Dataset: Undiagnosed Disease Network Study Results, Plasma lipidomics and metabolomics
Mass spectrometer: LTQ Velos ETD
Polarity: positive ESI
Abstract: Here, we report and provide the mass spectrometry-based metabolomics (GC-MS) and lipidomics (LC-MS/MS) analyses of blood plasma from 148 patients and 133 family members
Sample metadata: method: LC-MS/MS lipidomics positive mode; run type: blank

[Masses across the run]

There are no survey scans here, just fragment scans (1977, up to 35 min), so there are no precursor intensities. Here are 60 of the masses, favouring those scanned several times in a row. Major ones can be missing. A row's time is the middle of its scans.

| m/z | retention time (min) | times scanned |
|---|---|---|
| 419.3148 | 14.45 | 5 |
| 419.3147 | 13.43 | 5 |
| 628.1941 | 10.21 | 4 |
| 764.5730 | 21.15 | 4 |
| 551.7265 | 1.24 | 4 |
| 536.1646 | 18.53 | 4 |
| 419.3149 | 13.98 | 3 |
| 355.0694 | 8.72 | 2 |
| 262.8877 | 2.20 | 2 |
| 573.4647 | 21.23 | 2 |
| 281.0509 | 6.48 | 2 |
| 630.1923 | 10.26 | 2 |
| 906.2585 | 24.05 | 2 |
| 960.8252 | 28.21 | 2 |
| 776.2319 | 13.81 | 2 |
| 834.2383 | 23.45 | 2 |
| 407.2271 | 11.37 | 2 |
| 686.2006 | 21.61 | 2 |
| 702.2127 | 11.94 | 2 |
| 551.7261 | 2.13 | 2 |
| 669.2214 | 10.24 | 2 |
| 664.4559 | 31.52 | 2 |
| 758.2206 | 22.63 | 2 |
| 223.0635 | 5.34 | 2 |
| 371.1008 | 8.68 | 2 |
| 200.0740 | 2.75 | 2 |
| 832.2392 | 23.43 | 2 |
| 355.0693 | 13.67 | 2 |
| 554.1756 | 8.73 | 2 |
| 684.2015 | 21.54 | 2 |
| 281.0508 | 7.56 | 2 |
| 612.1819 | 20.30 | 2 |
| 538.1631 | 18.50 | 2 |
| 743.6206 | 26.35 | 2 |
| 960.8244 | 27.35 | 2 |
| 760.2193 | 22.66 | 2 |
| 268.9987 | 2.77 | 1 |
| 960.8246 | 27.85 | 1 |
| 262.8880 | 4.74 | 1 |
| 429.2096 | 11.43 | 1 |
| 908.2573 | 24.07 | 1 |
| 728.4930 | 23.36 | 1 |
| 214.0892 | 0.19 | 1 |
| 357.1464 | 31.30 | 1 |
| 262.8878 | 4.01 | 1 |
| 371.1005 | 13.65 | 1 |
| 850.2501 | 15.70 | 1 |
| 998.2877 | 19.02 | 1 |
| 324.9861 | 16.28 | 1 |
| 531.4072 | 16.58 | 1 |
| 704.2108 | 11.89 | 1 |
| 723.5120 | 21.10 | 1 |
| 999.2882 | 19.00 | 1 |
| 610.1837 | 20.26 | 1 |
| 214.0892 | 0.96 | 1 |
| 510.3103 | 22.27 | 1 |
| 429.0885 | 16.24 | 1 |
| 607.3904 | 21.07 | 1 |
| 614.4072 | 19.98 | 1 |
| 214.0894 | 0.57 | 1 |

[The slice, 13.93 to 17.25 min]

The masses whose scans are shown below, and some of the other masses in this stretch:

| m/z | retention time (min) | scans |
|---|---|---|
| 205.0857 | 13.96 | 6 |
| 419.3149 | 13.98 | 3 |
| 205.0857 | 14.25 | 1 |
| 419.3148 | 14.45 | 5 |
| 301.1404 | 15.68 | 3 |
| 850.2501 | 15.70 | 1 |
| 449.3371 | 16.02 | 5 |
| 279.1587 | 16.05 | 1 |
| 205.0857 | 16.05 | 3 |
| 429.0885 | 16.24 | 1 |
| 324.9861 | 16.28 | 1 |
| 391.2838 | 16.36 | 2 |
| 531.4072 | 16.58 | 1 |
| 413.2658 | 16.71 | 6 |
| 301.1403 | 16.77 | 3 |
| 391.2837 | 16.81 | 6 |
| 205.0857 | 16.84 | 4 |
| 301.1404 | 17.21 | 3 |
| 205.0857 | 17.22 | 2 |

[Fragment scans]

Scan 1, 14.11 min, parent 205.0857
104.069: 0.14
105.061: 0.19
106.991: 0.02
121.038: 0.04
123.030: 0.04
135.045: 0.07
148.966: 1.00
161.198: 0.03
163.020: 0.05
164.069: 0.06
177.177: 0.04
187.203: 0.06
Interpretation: Tentative composition C12H13O3+. This scan alone may not settle the call. Much of the strong signal is not assigned to this ion.

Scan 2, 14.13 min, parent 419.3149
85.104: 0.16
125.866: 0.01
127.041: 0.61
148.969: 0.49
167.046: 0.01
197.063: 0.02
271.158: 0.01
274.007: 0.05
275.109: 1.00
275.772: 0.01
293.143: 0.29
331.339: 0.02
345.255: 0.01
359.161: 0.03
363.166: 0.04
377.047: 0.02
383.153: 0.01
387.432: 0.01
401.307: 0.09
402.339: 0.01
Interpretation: Tentative composition C26H43O4+. This scan alone may not settle the call. Much of the strong signal is not assigned to this ion.

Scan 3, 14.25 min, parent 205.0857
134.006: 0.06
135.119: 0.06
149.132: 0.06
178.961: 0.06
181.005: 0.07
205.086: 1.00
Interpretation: Tentative composition C12H13O3+. This scan alone may not settle the call.

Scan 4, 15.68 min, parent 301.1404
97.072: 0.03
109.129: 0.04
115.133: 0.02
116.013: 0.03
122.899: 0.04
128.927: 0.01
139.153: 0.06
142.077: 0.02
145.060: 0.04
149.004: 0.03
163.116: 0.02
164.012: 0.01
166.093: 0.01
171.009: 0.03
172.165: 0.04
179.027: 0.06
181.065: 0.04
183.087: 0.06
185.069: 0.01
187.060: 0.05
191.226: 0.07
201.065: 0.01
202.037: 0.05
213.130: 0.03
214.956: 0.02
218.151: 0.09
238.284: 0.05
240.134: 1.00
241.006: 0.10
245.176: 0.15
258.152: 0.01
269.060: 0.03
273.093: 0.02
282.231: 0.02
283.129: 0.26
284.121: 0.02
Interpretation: Tentative composition C16H22NaO4+. This scan alone may not settle the call.

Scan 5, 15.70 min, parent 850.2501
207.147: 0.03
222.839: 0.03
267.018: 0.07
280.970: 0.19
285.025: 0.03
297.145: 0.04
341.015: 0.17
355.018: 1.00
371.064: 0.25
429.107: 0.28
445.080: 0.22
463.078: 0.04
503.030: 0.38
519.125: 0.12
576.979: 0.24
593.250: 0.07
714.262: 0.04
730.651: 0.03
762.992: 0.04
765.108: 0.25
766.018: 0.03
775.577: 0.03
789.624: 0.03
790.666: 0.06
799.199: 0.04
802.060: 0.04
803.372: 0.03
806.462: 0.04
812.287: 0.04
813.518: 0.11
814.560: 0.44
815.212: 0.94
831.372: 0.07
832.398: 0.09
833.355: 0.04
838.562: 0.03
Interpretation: Reads as siloxane background ion. This scan alone may not settle the call. Estimated probability 0.93.

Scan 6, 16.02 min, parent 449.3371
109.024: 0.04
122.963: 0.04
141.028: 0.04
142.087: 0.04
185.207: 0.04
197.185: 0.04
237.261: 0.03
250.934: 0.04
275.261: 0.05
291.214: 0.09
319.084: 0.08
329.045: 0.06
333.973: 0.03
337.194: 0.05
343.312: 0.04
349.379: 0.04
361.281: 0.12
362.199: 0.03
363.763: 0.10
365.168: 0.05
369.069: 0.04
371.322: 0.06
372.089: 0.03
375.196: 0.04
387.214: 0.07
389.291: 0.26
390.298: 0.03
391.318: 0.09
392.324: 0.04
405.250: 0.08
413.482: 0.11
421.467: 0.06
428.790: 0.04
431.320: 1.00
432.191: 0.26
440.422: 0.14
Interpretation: Tentative composition C26H45N2O4+.

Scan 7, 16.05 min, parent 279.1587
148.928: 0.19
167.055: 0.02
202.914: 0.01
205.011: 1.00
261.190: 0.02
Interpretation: The ion is C16H23O4+. This scan alone may not settle the call. Much of the strong signal is not assigned to this ion.

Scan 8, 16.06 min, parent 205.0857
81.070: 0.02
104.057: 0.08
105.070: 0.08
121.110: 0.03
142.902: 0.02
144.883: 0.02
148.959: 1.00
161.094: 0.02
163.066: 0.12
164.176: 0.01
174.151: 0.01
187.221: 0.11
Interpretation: Tentative composition C12H13O3+. This scan alone may not settle the call. Much of the strong signal is not assigned to this ion.

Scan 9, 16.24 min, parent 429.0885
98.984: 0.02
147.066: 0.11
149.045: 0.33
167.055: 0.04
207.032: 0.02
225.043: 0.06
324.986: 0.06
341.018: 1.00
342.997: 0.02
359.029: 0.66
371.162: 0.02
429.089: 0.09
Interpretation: Reads as siloxane background ion. Estimated probability 0.95.

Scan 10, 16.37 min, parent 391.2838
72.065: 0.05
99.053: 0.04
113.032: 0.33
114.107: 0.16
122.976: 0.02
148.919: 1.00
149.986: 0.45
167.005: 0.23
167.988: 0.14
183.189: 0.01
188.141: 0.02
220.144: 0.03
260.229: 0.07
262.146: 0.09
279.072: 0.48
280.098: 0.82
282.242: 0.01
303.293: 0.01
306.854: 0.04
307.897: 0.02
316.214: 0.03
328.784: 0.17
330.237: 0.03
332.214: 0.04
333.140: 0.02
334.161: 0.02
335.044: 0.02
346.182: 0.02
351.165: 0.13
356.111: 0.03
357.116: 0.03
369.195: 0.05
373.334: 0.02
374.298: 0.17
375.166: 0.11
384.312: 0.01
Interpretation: The ion is C24H39O4+. This scan alone may not settle the call. Much of the strong signal is not assigned to this ion.

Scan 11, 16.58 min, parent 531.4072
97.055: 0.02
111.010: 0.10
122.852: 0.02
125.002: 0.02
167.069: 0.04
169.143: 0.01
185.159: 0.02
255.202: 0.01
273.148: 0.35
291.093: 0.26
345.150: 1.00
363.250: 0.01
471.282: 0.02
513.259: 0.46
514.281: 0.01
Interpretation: Tentative composition C30H59O5S+. This scan alone may not settle the call. Much of the strong signal is not assigned to this ion.

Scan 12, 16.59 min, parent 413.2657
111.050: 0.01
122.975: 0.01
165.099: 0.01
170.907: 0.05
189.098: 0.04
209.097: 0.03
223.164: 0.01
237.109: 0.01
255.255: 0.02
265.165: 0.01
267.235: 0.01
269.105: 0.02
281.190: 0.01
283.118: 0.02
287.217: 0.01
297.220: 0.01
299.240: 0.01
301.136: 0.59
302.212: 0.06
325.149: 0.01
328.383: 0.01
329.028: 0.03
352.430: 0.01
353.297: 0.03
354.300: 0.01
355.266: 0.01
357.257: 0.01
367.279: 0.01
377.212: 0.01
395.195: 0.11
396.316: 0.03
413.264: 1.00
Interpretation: Tentative composition C24H38NaO4+.

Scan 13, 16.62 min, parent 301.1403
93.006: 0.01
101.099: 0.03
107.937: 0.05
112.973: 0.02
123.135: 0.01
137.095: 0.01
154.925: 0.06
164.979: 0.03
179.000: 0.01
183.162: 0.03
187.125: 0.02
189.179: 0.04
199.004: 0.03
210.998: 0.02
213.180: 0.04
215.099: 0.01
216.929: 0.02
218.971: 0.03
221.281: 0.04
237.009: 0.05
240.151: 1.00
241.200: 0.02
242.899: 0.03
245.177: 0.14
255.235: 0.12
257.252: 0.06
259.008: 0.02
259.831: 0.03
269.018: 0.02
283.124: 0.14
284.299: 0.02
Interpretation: Tentative composition C16H22NaO4+. This scan alone may not settle the call.

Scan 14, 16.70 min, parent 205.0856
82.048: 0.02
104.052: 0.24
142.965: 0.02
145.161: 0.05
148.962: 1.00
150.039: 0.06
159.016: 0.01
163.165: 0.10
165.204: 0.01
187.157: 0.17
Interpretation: Tentative composition C12H13O3+. This scan alone may not settle the call. Much of the strong signal is not assigned to this ion.

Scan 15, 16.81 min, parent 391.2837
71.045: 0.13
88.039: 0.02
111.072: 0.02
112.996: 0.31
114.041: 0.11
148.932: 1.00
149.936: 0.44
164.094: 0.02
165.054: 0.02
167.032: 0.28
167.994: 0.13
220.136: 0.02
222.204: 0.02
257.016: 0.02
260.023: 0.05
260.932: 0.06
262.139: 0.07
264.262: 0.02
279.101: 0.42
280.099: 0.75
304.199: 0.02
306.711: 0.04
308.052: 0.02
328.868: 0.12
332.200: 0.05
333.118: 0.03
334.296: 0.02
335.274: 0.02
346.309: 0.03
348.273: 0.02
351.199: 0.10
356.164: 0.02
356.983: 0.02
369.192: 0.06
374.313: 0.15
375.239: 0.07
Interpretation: Tentative composition C24H39O4+. Much of the strong signal is not assigned to this ion.

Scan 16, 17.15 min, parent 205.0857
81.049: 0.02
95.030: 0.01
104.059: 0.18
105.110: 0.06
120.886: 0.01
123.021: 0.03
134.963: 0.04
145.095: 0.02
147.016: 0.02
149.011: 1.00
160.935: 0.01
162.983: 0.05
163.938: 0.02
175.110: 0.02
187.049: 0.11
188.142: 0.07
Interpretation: Tentative composition C12H13O3+. This scan alone may not settle the call. Much of the strong signal is not assigned to this ion.

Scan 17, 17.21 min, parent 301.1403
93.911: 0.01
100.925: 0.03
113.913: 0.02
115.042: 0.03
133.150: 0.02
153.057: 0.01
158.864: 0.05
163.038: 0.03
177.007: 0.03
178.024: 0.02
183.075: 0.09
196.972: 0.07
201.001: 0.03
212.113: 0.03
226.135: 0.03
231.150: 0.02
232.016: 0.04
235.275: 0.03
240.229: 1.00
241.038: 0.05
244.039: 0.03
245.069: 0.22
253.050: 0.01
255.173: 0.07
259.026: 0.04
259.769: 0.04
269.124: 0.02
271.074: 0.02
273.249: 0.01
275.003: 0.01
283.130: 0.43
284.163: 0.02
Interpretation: The ion is C16H22NaO4+. This ion alone may not settle the call.

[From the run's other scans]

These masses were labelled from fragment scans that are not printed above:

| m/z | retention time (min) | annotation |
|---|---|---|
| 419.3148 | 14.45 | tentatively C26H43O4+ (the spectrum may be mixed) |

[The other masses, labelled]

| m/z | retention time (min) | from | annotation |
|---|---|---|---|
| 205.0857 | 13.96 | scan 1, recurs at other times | tentatively C12H13O3+ (the spectrum may be mixed) (perhaps background, or a peak's tail) |
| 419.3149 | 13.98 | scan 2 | tentatively C26H43O4+ (the spectrum may be mixed) |
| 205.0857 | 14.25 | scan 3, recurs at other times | tentatively C12H13O3+ (perhaps background, or a peak's tail) |
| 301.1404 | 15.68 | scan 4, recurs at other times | tentatively C16H22NaO4+ (perhaps background, or a peak's tail) |
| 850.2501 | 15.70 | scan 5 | probably a siloxane background ion |
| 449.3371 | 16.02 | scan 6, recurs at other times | tentatively C26H45N2O4+ (perhaps background, or a peak's tail) |
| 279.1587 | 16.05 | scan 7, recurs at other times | probably C16H23O4+ (the spectrum may be mixed) (perhaps background, or a peak's tail) |
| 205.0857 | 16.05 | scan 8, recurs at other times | tentatively C12H13O3+ (the spectrum may be mixed) (perhaps background, or a peak's tail) |
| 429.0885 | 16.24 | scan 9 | probably a siloxane background ion |
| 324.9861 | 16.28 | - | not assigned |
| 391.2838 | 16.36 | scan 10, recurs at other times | probably C24H39O4+ (the spectrum may be mixed) (perhaps background, or a peak's tail) |
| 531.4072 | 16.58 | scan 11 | tentatively C30H59O5S+ (the spectrum may be mixed) |
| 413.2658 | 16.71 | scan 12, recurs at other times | tentatively C24H38NaO4+ (perhaps background, or a peak's tail) |
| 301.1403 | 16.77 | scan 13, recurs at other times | tentatively C16H22NaO4+ (perhaps background, or a peak's tail) |
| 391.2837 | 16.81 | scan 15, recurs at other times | tentatively C24H39O4+ (the spectrum may be mixed) (perhaps background, or a peak's tail) |
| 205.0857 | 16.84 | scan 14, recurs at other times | tentatively C12H13O3+ (the spectrum may be mixed) (perhaps background, or a peak's tail) |
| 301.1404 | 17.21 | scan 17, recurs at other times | probably C16H22NaO4+ (perhaps background, or a peak's tail) |
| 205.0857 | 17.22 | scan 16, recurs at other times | tentatively C12H13O3+ (the spectrum may be mixed) (perhaps background, or a peak's tail) |